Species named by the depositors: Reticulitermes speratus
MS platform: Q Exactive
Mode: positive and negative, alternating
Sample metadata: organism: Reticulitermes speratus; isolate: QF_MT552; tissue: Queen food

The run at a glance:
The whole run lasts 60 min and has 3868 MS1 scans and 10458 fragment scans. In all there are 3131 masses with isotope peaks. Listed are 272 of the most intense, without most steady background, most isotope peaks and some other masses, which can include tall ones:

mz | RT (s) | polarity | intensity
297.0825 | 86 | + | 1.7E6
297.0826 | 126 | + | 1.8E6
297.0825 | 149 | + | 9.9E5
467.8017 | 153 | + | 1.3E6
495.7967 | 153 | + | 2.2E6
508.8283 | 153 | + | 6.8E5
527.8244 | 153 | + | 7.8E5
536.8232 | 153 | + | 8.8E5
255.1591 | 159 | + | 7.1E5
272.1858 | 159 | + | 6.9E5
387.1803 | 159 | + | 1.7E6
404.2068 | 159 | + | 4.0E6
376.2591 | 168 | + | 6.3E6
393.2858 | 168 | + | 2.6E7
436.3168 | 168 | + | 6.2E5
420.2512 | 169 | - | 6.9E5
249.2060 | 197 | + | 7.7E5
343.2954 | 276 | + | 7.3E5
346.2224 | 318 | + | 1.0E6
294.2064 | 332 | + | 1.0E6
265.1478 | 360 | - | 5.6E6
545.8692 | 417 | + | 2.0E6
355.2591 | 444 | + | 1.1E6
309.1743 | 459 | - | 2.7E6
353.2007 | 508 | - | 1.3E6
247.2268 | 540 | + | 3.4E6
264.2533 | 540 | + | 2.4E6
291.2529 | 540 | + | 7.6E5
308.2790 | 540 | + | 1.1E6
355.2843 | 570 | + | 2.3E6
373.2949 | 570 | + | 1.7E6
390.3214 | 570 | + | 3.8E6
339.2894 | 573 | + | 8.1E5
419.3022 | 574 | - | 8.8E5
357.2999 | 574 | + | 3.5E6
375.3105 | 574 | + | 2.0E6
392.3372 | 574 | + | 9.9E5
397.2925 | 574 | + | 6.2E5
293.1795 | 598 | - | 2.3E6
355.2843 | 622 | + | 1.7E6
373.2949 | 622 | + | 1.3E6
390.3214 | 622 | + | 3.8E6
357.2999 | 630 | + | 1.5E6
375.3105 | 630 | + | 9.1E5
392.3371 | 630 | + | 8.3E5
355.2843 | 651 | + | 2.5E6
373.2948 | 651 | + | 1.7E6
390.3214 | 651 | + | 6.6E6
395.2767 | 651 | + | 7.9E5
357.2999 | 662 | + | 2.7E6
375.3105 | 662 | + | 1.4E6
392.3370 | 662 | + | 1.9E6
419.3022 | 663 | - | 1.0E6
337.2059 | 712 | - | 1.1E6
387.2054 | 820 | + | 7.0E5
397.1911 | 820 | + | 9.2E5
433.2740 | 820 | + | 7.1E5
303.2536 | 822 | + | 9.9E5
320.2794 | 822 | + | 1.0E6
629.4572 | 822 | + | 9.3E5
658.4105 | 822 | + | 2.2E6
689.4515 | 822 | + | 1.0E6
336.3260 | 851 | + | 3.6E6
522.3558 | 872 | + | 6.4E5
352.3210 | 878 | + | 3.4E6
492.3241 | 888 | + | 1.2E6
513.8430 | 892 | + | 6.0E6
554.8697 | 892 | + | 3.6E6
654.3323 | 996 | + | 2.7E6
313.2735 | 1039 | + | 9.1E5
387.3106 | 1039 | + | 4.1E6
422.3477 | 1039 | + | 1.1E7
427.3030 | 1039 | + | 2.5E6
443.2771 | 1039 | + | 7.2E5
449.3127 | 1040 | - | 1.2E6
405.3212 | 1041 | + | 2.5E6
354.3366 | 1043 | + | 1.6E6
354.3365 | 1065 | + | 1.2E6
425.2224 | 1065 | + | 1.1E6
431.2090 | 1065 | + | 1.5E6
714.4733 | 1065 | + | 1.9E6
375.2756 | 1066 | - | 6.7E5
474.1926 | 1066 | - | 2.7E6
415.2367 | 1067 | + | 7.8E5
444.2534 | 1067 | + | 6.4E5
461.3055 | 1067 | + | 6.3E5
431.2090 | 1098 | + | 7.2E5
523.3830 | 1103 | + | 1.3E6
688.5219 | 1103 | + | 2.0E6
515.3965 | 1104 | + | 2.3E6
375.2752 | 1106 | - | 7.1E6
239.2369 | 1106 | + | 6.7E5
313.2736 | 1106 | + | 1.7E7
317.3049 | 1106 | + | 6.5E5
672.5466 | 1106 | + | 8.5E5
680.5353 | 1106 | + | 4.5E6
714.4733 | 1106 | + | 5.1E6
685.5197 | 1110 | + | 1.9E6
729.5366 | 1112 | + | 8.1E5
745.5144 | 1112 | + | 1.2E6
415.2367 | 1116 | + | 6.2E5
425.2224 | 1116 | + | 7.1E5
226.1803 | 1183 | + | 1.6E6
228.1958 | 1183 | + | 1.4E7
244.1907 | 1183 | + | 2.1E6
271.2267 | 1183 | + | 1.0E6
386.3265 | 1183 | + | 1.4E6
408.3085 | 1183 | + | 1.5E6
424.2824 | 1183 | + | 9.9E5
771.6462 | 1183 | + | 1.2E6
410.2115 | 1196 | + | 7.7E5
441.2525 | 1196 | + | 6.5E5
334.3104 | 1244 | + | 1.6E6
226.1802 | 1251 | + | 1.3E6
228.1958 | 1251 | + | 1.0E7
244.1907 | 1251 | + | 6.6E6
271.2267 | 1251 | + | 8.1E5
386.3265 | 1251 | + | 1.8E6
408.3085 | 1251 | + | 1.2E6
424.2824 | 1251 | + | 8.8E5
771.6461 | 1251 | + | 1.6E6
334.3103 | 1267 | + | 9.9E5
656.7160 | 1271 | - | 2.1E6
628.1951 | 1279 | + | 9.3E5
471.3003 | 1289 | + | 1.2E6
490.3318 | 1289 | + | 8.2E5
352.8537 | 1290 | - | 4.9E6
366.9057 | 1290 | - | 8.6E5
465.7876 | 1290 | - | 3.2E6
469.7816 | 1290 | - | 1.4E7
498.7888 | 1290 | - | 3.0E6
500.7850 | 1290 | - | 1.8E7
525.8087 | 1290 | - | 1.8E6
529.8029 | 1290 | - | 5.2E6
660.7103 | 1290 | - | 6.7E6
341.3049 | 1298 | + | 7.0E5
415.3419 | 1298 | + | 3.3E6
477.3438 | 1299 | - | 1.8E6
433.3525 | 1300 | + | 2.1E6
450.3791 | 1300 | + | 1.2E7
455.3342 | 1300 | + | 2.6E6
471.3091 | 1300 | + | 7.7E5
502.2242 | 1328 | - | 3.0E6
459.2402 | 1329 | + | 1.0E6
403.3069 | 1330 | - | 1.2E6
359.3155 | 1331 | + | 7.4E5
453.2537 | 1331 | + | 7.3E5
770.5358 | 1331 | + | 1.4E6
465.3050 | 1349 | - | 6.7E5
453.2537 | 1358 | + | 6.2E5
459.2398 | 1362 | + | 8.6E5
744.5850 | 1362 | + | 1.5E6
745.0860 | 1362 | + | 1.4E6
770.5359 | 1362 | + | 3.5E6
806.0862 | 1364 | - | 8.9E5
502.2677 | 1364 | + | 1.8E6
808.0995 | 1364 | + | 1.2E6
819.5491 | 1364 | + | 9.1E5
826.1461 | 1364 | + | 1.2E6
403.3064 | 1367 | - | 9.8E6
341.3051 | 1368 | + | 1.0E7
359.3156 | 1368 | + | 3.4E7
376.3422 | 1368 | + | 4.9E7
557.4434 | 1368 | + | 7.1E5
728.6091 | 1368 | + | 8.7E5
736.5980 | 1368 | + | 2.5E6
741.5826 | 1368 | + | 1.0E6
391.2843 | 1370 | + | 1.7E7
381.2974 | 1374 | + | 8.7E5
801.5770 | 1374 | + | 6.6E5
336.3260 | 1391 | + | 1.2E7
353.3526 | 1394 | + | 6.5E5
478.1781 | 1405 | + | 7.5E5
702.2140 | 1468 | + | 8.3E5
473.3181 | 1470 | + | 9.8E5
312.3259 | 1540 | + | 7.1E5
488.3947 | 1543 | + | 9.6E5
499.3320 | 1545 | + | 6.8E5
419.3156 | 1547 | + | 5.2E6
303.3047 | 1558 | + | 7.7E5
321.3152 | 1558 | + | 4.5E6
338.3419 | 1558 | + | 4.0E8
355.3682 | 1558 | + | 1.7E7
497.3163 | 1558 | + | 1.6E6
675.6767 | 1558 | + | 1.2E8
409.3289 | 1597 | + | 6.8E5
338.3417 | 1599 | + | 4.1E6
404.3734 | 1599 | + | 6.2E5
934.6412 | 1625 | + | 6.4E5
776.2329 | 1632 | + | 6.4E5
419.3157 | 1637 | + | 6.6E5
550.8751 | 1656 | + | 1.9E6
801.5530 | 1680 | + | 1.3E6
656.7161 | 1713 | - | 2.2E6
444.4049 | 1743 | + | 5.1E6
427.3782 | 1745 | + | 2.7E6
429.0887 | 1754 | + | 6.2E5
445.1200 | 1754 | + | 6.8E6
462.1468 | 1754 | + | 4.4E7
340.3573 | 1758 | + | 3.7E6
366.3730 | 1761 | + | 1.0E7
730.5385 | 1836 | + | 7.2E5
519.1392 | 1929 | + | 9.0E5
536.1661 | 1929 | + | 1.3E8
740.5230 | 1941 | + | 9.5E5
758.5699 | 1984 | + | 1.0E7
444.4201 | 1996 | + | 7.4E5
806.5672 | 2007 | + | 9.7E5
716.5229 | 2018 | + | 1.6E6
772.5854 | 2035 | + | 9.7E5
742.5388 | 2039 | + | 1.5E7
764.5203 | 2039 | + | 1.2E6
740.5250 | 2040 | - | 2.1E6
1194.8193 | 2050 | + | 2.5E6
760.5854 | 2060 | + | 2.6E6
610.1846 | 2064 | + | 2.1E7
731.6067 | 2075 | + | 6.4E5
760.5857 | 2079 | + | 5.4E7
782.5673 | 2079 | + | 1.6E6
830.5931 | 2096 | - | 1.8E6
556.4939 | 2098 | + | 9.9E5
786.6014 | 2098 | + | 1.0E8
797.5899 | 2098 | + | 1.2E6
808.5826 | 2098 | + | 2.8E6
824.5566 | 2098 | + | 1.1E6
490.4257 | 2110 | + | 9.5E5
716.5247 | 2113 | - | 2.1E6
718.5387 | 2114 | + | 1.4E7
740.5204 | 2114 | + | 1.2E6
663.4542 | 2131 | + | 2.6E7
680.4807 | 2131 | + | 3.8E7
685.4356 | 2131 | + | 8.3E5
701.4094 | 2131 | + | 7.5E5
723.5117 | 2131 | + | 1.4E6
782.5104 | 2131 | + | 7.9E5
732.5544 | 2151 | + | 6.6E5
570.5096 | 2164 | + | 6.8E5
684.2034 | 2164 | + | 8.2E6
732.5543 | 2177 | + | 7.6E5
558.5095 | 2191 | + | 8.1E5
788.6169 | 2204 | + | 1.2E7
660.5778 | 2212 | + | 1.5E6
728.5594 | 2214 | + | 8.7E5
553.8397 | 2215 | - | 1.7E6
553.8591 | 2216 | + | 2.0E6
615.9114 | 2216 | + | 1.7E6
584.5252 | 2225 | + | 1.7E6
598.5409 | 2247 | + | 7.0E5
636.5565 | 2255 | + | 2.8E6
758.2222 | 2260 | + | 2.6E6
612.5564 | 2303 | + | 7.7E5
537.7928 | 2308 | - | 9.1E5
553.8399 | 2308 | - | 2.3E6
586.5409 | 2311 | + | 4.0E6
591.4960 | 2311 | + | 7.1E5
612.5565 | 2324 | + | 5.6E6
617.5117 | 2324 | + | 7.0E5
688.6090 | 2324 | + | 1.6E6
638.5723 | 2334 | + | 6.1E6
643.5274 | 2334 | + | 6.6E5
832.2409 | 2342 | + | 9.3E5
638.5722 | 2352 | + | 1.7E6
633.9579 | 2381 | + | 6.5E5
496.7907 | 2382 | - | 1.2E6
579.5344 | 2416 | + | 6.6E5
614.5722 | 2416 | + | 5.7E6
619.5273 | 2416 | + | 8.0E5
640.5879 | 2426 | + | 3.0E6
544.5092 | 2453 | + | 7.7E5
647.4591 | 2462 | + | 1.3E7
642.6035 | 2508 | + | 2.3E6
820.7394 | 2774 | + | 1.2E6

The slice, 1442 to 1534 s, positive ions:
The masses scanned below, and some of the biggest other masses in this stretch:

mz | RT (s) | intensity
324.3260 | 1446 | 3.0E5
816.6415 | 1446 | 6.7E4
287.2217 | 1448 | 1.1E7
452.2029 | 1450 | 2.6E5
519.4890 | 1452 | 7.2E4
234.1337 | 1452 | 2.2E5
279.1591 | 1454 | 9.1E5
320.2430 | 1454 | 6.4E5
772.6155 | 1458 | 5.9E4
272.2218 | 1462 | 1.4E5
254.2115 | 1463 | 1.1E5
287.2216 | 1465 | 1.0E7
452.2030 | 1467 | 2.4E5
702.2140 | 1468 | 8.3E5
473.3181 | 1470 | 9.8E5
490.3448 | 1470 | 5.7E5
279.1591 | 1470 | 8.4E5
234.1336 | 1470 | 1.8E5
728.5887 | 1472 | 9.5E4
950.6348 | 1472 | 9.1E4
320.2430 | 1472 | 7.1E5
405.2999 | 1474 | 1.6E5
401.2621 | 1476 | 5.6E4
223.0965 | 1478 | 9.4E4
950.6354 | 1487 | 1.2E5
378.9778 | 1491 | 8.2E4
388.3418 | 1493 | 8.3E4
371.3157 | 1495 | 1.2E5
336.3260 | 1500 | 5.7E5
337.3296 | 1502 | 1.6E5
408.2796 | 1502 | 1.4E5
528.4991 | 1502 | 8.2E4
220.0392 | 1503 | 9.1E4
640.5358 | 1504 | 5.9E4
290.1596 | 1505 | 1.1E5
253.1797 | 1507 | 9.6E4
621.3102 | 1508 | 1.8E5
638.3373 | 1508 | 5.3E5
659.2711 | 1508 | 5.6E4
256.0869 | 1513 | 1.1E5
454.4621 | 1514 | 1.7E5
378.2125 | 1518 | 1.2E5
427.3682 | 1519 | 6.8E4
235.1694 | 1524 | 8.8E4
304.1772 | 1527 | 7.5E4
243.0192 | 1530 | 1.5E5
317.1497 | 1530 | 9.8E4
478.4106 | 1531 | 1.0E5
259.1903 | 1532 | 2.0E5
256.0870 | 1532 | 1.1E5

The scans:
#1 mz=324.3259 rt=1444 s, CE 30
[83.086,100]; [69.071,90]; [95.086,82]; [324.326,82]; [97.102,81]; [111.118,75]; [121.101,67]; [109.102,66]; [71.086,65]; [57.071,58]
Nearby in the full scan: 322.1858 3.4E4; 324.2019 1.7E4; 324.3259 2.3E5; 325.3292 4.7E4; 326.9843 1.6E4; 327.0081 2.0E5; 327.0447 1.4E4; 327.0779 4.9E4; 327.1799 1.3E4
Probably FA 21:1 amide, C21H41NO, as [M+H]+. (p = 0.73).
Assigned peaks:
m/z 57.071 C4H9+
m/z 69.071 C5H9+
m/z 71.086 C5H11+
m/z 83.086 C6H11+
m/z 95.086 C7H11+
m/z 97.102 C7H13+
m/z 109.102 C8H13+
m/z 111.118 C8H15+
m/z 121.101 C9H13+
m/z 324.326 precursor

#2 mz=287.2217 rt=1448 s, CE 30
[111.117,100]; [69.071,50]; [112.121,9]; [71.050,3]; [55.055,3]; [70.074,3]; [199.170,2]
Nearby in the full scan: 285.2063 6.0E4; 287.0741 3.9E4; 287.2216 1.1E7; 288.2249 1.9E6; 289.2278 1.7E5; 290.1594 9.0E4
[M+H]+, C16H30O4, CC(C)C(=O)OCC(C)(C)C(OC(=O)C(C)C)C(C)C, 2,2,4-Trimethyl-1,3-pentadienol diisobutyrate [level 2].
Assigned peaks:
m/z 55.055 C4H7+
m/z 69.071 C5H9+
m/z 71.050 C4H7O+
m/z 111.117 C8H15+

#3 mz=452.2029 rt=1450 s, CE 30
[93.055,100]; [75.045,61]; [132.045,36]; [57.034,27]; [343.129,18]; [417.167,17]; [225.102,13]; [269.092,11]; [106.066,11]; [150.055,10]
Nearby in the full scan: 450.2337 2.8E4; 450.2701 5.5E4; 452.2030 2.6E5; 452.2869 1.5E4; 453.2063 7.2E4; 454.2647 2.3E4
Likely formula C21H26N2O8 ([M+NH4]+, ion C21H30N3O8+). (p = 0.95).
Assigned peaks:
m/z 57.034 C3H5O+
m/z 75.045 C3H7O2+
m/z 93.055 C3H9O3+
m/z 106.066 C7H8N+
m/z 132.045 C8H6NO+
m/z 150.055 C8H8NO2+
m/z 225.102 C14H13N2O+
m/z 343.129 C18H19N2O5+
m/z 417.167 C21H25N2O7+ (H2O + NH3 lost)
Chance of each structure for C21H26N2O8 [M+NH4]+:
O=C(Nc1ccc(Cc2ccc(NC(=O)OCC(O)CO)cc2)cc1)OCC(O)CO (in silico), p=21%
O=C(Nc1ccc(Cc2ccc(NC(=O)OC(CO)CO)cc2)cc1)OC(CO)CO, p=6%
not listed, p=73%

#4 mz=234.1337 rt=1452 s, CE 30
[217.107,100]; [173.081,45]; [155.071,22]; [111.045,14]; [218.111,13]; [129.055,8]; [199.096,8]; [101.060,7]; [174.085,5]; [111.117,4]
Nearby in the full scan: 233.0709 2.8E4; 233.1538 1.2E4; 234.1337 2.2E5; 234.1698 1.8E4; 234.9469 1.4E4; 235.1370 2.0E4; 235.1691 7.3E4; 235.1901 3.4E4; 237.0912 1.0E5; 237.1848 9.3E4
Ion formula C10H20NO5+; adduct and structure open. (p = 1.00).
Assigned peaks:
m/z 101.060 C5H9O2+
m/z 111.045 C6H7O2+
m/z 111.117 C8H15+
m/z 129.055 C6H9O3+
m/z 155.071 C8H11O3+
m/z 173.081 C8H13O4+ (C2H7NO lost)
m/z 199.096 C10H15O4+ (H2O + NH3 lost)
m/z 217.107 C10H17O5+ (NH3 lost)

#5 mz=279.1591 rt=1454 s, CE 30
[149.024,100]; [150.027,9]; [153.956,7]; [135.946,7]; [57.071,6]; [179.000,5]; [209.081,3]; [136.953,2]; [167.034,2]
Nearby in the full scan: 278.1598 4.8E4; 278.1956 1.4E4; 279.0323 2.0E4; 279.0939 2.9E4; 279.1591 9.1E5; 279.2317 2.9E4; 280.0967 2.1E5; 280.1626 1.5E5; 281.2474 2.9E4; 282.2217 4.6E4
Likely formula C16H22O4 ([M+H]+, ion C16H23O4+). (p = 1.00).
Assigned peaks:
m/z 57.071 C4H9+
m/z 149.024 C8H5O3+

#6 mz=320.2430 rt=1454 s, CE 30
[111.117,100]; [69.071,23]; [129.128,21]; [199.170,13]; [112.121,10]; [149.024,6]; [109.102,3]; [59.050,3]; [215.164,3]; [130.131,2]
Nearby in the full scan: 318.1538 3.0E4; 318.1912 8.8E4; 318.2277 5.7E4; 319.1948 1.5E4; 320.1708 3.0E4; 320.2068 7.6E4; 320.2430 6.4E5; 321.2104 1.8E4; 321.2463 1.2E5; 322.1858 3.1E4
Likely formula C16H30O5 ([M+NH4]+, ion C16H34NO5+). (p = 0.96).
Assigned peaks:
m/z 69.071 C5H9+
m/z 111.117 C8H15+
m/z 129.128 C8H17O+
m/z 199.170 C12H23O2+

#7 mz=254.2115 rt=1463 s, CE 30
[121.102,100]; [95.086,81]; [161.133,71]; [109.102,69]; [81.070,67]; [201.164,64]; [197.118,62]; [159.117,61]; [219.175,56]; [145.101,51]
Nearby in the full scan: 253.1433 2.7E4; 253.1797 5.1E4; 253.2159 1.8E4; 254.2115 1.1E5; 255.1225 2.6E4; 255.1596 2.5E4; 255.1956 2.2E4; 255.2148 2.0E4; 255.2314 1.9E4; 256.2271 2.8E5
Likely formula C15H24O2 ([M+NH4]+, ion C15H28NO2+). (p = 0.97).
Assigned peaks:
m/z 81.070 C6H9+
m/z 95.086 C7H11+
m/z 109.102 C8H13+
m/z 121.102 C9H13+
m/z 159.117 C12H15+
m/z 161.133 C12H17+
m/z 201.164 C15H21+ (2 H2O + NH3 lost)
m/z 219.175 C15H23O+ (H2O + NH3 lost)

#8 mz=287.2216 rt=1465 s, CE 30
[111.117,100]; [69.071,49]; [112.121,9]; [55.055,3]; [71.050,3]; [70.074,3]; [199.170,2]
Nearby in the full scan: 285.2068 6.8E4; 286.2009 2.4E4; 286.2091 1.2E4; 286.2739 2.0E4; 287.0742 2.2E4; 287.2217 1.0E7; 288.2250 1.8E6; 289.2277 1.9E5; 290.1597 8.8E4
C16H30O4, seen as [M+H]+; assigned to 2,2,4-Trimethyl-1,3-pentadienol diisobutyrate, CC(C)C(=O)OCC(C)(C)C(OC(=O)C(C)C)C(C)C. (p = 0.93).
Assigned peaks:
m/z 69.071 C5H9+
m/z 111.117 C8H15+
Chance of each structure for C16H30O4 [M+H]+:
2,2,4-Trimethyl-1,3-pentadienol diisobutyrate, CC(C)C(=O)OCC(C)(C)C(OC(=O)C(C)C)C(C)C, p=93%
not listed, p=7%

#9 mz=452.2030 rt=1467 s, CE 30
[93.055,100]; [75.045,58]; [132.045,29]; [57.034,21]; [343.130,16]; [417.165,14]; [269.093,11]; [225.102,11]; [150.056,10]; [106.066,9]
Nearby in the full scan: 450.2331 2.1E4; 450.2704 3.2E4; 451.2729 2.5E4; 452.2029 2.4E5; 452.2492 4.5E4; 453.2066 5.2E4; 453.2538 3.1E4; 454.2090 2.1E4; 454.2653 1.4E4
Likely formula C21H26N2O8 ([M+NH4]+, ion C21H30N3O8+). (p = 0.94).
Assigned peaks:
m/z 57.034 C3H5O+
m/z 75.045 C3H7O2+
m/z 93.055 C3H9O3+
m/z 106.066 C7H8N+
m/z 132.045 C8H6NO+
m/z 150.056 C8H8NO2+
m/z 225.102 C14H13N2O+
m/z 343.130 C18H19N2O5+
Chance of each structure for C21H26N2O8 [M+NH4]+:
O=C(Nc1ccc(Cc2ccc(NC(=O)OCC(O)CO)cc2)cc1)OCC(O)CO (in silico), p=21%
O=C(Nc1ccc(Cc2ccc(NC(=O)OC(CO)CO)cc2)cc1)OC(CO)CO, p=6%
not listed, p=73%

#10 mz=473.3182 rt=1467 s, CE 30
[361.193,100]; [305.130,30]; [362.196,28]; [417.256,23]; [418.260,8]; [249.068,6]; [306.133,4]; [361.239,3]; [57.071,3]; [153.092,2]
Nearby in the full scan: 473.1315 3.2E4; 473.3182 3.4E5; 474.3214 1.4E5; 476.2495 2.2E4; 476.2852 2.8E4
Likely formula C29H45O3P ([M+H]+, ion C29H46O3P+). (p = 0.94).
Assigned peaks:
m/z 249.068 C13H14O3P+
m/z 361.193 C21H30O3P+
m/z 417.256 C25H38O3P+ (C4H8 lost)
Chance of each structure for C29H45O3P [M+H]+:
CC(C)(C)c1ccc(OP(C)(=O)Oc2ccc(C(C)(C)C)cc2C(C)(C)C)c(C(C)(C)C)c1, p=25%
bis(2,4-ditert-butylphenyl) methyl phosphite, COP(Oc1ccc(C(C)(C)C)cc1C(C)(C)C)Oc1ccc(C(C)(C)C)cc1C(C)(C)C, p=14%
Cc1cc(C(C)(C)C)c(OP(O)Oc2ccc(C(C)(C)C)cc2C(C)(C)C)c(C(C)(C)C)c1, p=11%
not listed, p=50%

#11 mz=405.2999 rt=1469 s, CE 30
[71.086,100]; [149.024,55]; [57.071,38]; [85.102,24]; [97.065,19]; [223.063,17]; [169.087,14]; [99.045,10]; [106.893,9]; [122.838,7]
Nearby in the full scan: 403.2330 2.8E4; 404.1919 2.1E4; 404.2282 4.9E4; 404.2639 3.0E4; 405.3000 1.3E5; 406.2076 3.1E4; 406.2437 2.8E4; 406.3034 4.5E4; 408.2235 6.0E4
Likely formula C25H40O4 ([M+H]+, ion C25H41O4+). (p = 0.93).
Assigned peaks:
m/z 57.071 C4H9+
m/z 71.086 C5H11+
m/z 85.102 C6H13+
m/z 97.065 C6H9O+
m/z 99.045 C5H7O2+
m/z 149.024 C8H5O3+
m/z 169.087 C9H13O3+

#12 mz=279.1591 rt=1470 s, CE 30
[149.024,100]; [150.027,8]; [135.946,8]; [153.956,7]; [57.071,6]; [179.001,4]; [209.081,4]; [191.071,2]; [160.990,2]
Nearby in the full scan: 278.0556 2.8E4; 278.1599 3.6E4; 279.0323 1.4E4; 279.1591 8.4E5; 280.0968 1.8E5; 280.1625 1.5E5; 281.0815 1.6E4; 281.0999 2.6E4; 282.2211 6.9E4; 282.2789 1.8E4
Likely formula C16H22O4 ([M+H]+, ion C16H23O4+). (p = 1.00).
Assigned peaks:
m/z 57.071 C4H9+
m/z 149.024 C8H5O3+

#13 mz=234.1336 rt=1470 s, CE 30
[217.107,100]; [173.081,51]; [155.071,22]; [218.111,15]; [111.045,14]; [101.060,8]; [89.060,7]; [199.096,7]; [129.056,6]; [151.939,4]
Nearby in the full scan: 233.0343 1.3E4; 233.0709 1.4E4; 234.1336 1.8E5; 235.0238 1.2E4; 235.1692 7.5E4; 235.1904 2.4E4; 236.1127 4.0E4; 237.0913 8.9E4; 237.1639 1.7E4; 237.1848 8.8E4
Ion formula C10H20NO5+; adduct and structure open. (p = 1.00).
Assigned peaks:
m/z 89.060 C4H9O2+
m/z 101.060 C5H9O2+
m/z 111.045 C6H7O2+
m/z 129.056 C6H9O3+
m/z 155.071 C8H11O3+
m/z 173.081 C8H13O4+ (C2H7NO lost)
m/z 217.107 C10H17O5+ (NH3 lost)

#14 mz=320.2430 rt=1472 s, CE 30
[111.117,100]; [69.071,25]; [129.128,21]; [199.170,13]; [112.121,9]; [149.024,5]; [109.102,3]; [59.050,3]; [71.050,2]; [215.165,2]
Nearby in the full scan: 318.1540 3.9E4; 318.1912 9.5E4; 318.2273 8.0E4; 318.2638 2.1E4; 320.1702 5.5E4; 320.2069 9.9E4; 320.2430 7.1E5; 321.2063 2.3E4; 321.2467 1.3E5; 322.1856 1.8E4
Likely formula C16H30O5 ([M+NH4]+, ion C16H34NO5+). (p = 0.96).
Assigned peaks:
m/z 69.071 C5H9+
m/z 111.117 C8H15+
m/z 129.128 C8H17O+
m/z 199.170 C12H23O2+

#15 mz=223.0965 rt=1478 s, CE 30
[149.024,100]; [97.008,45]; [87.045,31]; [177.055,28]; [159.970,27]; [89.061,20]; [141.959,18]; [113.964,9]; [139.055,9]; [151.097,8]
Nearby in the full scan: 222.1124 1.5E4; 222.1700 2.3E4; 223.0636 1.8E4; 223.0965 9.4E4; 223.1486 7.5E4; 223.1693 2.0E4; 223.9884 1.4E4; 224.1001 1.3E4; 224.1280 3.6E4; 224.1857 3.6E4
Ion formula C12H15O4+; adduct and structure open. (p = 0.99).
Assigned peaks:
m/z 87.045 C4H7O2+
m/z 89.061 C4H9O2+
m/z 139.055 C11H7+
m/z 149.024 C8H5O3+ (C4H10O lost)
m/z 177.055 C10H9O3+ (C2H6O lost)
Chance of each structure for C12H14O4 [M+H]+:
Diethyl phthalate, CCOC(=O)c1ccccc1C(=O)OCC, p=26%
Monobutyl phthalate, CCCCOC(=O)c1ccccc1C(=O)O, p=4%
not listed, p=70%

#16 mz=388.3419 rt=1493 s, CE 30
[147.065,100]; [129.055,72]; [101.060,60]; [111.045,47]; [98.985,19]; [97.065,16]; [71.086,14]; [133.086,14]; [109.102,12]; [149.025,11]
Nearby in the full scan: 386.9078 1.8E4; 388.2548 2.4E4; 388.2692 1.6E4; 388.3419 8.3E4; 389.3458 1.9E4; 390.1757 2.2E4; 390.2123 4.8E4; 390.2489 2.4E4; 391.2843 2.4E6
Ion formula C22H46NO4+; adduct and structure open. (p = 1.00). Likely class: Fatty Acyls.
Assigned peaks:
m/z 71.086 C5H11+
m/z 97.065 C6H9O+
m/z 101.060 C5H9O2+
m/z 109.102 C8H13+
m/z 111.045 C6H7O2+
m/z 129.055 C6H9O3+
m/z 147.065 C6H11O4+

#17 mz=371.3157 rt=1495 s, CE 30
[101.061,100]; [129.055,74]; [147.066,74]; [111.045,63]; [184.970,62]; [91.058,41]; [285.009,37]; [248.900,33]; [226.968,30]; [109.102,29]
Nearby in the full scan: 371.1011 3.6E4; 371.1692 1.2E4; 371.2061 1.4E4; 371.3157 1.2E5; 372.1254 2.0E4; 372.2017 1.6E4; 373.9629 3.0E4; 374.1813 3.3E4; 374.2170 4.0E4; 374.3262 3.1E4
Likely formula C22H42O4 ([M+H]+, ion C22H43O4+). (p = 1.00).
Assigned peaks:
m/z 101.061 C5H9O2+
m/z 109.102 C8H13+
m/z 111.045 C6H7O2+
m/z 129.055 C6H9O3+
m/z 147.066 C6H11O4+
Chance of each structure for C22H42O4 [M+H]+:
Di(2-ethylhexyl) adipate, CCCCC(CC)COC(=O)CCCCC(=O)OCC(CC)CCCC, p=12%
Dioctyl adipate, CCCCCCCCOC(=O)CCCCC(=O)OCCCCCCCC, p=12%
dioctan-2-yl hexanedioate, CCCCCCC(C)OC(=O)CCCCC(=O)OC(C)CCCCCC, p=9%
6-hexadecan-7-yloxy-6-oxohexanoic acid, CCCCCCCCCC(CCCCCC)OC(=O)CCCCC(=O)O, p=7%
not listed, p=60%

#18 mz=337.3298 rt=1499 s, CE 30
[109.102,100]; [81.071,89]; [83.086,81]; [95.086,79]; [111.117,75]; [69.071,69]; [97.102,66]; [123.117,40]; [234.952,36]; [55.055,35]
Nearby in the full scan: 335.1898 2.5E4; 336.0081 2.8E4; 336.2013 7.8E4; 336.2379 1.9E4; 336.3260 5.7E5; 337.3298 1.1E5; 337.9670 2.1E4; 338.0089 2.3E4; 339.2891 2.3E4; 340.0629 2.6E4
Ion formula probably C22H42NO+. What was isolated is the M+1 isotope of that ion. (p = 0.54)

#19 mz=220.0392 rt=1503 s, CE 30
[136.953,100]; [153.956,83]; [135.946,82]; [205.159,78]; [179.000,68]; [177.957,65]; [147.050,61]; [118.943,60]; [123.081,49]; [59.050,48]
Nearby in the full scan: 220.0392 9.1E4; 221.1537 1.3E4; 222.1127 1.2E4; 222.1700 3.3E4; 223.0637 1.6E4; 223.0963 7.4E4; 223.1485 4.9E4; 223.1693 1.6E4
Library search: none. Formula: undetermined.

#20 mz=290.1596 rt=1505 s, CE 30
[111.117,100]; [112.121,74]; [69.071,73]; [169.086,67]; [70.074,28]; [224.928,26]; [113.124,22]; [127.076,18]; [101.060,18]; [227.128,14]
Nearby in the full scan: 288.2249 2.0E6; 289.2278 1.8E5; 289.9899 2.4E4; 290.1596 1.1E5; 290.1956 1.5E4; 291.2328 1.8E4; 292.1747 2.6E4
Ion formula probably C13H24NO6+. (p = 0.64).
Assigned peaks:
m/z 69.071 C5H9+
m/z 101.060 C5H9O2+
m/z 111.117 C8H15+
m/z 127.076 C7H11O2+
m/z 169.086 C9H13O3+
m/z 227.128 C12H19O4+ (CH5NO2 lost)

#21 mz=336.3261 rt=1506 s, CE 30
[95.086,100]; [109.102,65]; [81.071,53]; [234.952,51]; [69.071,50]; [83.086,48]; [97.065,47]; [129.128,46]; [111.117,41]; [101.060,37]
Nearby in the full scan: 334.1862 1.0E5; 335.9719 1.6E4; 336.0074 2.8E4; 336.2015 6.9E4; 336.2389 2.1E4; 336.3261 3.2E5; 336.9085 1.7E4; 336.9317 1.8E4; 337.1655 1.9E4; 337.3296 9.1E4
Ion formula probably C22H42NO+. (p = 0.74).
Assigned peaks:
m/z 69.071 C5H9+
m/z 81.071 C6H9+
m/z 83.086 C6H11+
m/z 95.086 C7H11+
m/z 97.065 C6H9O+
m/z 109.102 C8H13+
m/z 111.117 C8H15+
m/z 129.128 C8H17O+

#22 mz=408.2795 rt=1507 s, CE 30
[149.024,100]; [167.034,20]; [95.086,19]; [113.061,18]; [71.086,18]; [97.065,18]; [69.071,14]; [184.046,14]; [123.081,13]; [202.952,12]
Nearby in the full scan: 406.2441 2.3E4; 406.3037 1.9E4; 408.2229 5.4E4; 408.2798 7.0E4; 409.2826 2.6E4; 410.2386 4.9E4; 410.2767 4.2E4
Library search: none. Formula: undetermined.

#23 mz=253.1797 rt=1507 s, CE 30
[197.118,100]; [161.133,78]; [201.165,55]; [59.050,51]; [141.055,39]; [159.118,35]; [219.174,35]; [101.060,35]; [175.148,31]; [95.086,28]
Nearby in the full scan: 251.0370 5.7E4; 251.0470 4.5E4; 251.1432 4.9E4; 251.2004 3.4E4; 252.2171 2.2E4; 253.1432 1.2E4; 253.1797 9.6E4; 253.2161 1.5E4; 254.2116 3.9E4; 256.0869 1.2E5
Likely formula C15H24O3 ([M+H]+, ion C15H25O3+). (p = 0.87).
Assigned peaks:
m/z 59.050 C3H7O+
m/z 95.086 C7H11+
m/z 101.060 C5H9O2+
m/z 141.055 C7H9O3+
m/z 159.118 C12H15+
m/z 161.133 C12H17+ (C3H8O3 lost)
m/z 175.148 C13H19+ (C2H6O3 lost)
m/z 197.118 C11H17O3+ (C4H8 lost)

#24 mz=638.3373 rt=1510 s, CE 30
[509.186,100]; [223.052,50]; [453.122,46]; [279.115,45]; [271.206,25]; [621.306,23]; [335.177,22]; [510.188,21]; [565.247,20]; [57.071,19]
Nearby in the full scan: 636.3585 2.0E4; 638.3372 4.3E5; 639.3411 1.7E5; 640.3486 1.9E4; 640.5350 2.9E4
[M+NH4]+ of C33H50O7P2; best candidate, uncertain: CC(C)(C)c1ccc(OP2OCC3(CO2)COP(=O)(Oc2ccc(C(C)(C)C)cc2C(C)(C)C)OC3)c(C(C)(C)C)c1. (p = 0.52).
Assigned peaks:
m/z 57.071 C4H9+
m/z 223.052 C11H12O3P+
m/z 271.206 C19H27O+
m/z 279.115 C15H20O3P+
m/z 335.177 C19H28O3P+
m/z 509.186 C25H35O7P2+
Chance of each structure for C33H50O7P2 [M+NH4]+:
CC(C)(C)c1ccc(OP2OCC3(CO2)COP(=O)(Oc2ccc(C(C)(C)C)cc2C(C)(C)C)OC3)c(C(C)(C)C)c1, p=52%
not listed, p=48%

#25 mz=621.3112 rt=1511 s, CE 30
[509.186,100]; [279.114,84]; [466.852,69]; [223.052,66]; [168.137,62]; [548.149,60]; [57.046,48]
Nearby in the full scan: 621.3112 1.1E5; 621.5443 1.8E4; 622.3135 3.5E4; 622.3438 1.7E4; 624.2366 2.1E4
Appears at about the same time as scan 24, and together they fit one molecule, C33H50O7P2, as [M+NH4]+ there and [M+H]+ here. That would make the ion C33H51O7P2+.

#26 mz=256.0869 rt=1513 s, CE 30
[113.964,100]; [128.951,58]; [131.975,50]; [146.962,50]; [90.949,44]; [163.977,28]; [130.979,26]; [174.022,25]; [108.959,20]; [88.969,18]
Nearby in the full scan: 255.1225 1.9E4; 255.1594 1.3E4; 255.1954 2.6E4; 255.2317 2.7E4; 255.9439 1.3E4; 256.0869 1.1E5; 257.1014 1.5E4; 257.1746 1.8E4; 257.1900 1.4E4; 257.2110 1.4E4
Reads as iron adduct ion (FeC10H20N2O2+). (p = 0.95)

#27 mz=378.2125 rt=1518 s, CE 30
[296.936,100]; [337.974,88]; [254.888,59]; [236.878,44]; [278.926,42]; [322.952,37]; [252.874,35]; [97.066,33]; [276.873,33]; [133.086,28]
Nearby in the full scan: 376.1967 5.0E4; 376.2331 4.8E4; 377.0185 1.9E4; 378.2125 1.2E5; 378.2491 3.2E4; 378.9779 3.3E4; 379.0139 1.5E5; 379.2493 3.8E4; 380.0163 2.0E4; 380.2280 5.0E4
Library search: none. Formula: undetermined.

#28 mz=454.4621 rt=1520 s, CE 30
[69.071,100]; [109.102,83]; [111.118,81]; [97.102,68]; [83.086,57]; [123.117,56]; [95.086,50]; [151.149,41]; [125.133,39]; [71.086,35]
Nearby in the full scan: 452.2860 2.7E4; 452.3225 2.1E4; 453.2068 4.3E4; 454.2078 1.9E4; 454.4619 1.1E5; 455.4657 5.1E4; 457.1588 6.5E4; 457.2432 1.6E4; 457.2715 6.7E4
Ion formula C29H60NO2+; adduct and structure open. (p = 0.92).
Assigned peaks:
m/z 69.071 C5H9+
m/z 71.086 C5H11+
m/z 83.086 C6H11+
m/z 95.086 C7H11+
m/z 97.102 C7H13+
m/z 109.102 C8H13+
m/z 111.118 C8H15+
m/z 123.117 C9H15+
m/z 125.133 C9H17+
m/z 151.149 C11H19+

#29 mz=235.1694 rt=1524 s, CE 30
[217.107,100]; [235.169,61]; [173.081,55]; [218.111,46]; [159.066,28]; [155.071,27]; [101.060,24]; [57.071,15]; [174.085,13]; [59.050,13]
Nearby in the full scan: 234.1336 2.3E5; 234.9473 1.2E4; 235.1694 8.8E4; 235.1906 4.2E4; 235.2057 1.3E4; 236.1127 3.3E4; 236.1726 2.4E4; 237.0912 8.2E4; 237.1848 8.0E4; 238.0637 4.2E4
Ion formula probably C15H23O2+. This spectrum alone may not be enough to confirm it. Some main peaks are unassigned, so the spectrum may be mixed.

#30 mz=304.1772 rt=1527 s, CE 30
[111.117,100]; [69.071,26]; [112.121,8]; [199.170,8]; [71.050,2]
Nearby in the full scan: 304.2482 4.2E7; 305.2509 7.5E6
Ion formula probably C15H22N5O2+. This spectrum alone may not be enough to confirm it. (p = 0.67) The spectrum may be mixed.
Assigned peaks:
m/z 69.071 C5H9+
m/z 111.117 C8H15+
Chance of each structure for C15H21N5O2 [M+H]+:
N=C(N)NCCCC1NC(=O)C(Cc2ccccc2)NC1=O, p=48%
not listed, p=52%

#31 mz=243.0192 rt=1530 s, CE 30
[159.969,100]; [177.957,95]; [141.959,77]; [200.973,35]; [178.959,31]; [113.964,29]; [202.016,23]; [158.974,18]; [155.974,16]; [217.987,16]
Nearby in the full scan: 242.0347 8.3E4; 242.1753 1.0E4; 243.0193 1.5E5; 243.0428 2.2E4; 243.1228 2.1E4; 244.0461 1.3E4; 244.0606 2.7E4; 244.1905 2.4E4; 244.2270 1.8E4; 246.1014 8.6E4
Likely inorganic or metal-containing ion. (p = 0.80)

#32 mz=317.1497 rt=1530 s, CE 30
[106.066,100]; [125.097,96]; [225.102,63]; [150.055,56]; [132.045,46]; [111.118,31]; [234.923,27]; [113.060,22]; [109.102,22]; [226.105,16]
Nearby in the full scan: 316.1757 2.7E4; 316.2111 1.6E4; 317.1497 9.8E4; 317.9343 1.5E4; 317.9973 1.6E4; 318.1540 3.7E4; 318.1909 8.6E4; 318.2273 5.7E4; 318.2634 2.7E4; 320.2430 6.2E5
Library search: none. Formula: undetermined.

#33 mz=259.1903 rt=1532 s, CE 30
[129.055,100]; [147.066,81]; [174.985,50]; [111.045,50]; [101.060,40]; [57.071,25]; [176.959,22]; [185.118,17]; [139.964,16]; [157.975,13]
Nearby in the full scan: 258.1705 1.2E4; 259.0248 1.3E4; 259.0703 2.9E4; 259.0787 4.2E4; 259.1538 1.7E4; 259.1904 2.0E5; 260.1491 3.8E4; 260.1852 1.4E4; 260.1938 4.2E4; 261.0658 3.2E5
Likely formula C14H26O4 ([M+H]+, ion C14H27O4+). (p = 0.97). Likely class: Fatty Acyls.
Assigned peaks:
m/z 57.071 C4H9+
m/z 101.060 C5H9O2+
m/z 111.045 C6H7O2+
m/z 129.055 C6H9O3+
m/z 147.066 C6H11O4+
m/z 185.118 C10H17O3+ (C4H10O lost)

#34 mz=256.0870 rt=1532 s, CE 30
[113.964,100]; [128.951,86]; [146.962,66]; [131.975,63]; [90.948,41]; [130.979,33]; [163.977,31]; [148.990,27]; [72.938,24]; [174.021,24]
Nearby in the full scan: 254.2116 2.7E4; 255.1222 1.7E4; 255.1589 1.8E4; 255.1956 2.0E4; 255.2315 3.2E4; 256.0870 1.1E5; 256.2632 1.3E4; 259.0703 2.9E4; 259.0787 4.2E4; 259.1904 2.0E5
Reads as iron adduct ion (FeC10H20N2O2+). (p = 0.95)

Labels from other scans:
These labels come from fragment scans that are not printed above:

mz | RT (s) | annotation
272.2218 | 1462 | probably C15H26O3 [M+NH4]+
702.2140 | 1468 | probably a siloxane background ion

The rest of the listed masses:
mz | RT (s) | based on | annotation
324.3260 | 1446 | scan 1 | likely FA 21:1 amide, C21H41NO [M+H]+
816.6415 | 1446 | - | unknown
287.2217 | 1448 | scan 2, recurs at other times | putatively 2,2,4-Trimethyl-1,3-pentadienol diisobutyrate, C16H30O4 [M+H]+, usually a lab contaminant (perhaps background, or a peak's tail)
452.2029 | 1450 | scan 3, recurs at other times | probably C21H26N2O8 [M+NH4]+ (perhaps background, or a peak's tail)
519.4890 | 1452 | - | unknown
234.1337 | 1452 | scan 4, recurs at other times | C10H20NO5+ (perhaps background, or a peak's tail)
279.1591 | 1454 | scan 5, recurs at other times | probably C16H22O4 [M+H]+ (perhaps background, or a peak's tail)
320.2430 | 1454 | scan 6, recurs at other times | probably C16H30O5 [M+NH4]+ (perhaps background, or a peak's tail)
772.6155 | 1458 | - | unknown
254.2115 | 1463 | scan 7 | probably C15H24O2 [M+NH4]+
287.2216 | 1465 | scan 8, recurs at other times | 2,2,4-Trimethyl-1,3-pentadienol diisobutyrate, C16H30O4 [M+H]+, usually a lab contaminant (perhaps background, or a peak's tail)
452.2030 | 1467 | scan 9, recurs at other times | probably C21H26N2O8 [M+NH4]+ (perhaps background, or a peak's tail)
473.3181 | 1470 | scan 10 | probably C29H45O3P [M+H]+
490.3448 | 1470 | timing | probably [M+NH4]+ of the molecule that gives 473.3181 (C29H45O3P)
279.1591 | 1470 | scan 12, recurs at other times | probably C16H22O4 [M+H]+ (perhaps background, or a peak's tail)
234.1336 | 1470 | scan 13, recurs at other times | C10H20NO5+ (perhaps background, or a peak's tail)
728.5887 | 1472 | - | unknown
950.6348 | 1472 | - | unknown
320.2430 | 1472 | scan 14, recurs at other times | probably C16H30O5 [M+NH4]+ (perhaps background, or a peak's tail)
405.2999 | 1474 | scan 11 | probably C25H40O4 [M+H]+
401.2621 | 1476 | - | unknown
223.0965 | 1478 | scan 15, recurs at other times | C12H15O4+ (perhaps background, or a peak's tail)
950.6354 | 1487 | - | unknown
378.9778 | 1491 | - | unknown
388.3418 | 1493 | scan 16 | C22H46NO4+
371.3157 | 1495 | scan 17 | probably C22H42O4 [M+H]+
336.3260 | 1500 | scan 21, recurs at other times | tentatively C22H42NO+ (perhaps background, or a peak's tail)
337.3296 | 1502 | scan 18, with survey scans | probably an isotope peak of 336.3260
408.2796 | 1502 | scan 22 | unknown
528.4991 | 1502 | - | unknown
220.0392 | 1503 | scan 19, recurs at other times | unknown (perhaps background, or a peak's tail)
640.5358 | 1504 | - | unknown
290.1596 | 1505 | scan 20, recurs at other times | tentatively C13H24NO6+ (perhaps background, or a peak's tail)
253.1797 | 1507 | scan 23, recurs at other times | probably C15H24O3 [M+H]+ (perhaps background, or a peak's tail)
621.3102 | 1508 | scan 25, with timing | probably [M+H]+ of the molecule that gives 638.3373 (C33H50O7P2), usually a lab contaminant
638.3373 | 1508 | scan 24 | tentatively CC(C)(C)c1ccc(OP2OCC3(CO2)COP(=O)(Oc2ccc(C(C)(C)C)cc2C(C)(C)C)OC3)c(C(C)(C)C)c1, C33H50O7P2 [M+NH4]+, usually a lab contaminant
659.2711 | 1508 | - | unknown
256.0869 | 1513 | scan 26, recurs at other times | probably an iron adduct ion (perhaps background, or a peak's tail)
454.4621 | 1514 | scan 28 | C29H60NO2+
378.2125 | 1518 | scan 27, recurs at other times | unknown (perhaps background, or a peak's tail)
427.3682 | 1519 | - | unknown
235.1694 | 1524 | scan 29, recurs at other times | tentatively C15H23O2+ (the spectrum may be mixed) (perhaps background, or a peak's tail)
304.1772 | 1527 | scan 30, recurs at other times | tentatively C15H22N5O2+ (the spectrum may be mixed) (perhaps background, or a peak's tail)
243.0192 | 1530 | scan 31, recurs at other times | probably an inorganic or metal-containing ion (perhaps background, or a peak's tail)
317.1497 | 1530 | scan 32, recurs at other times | unknown (perhaps background, or a peak's tail)
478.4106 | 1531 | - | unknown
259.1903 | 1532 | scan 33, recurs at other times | probably C14H26O4 [M+H]+ (perhaps background, or a peak's tail)
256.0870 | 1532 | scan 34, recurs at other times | probably an iron adduct ion (perhaps background, or a peak's tail)

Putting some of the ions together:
- At 1470 s, 2 masses probably come from one molecule, C29H45O3P: 473.3181 [M+H]+ and 490.3448 [M+NH4]+.
- At 1508 s, 2 masses probably come from one molecule, tentatively CC(C)(C)c1ccc(OP2OCC3(CO2)COP(=O)(Oc2ccc(C(C)(C)C)cc2C(C)(C)C)OC3)c(C(C)(C)C)c1 (C33H50O7P2), usually a lab contaminant: 638.3373 [M+NH4]+ and 621.3102 [M+H]+.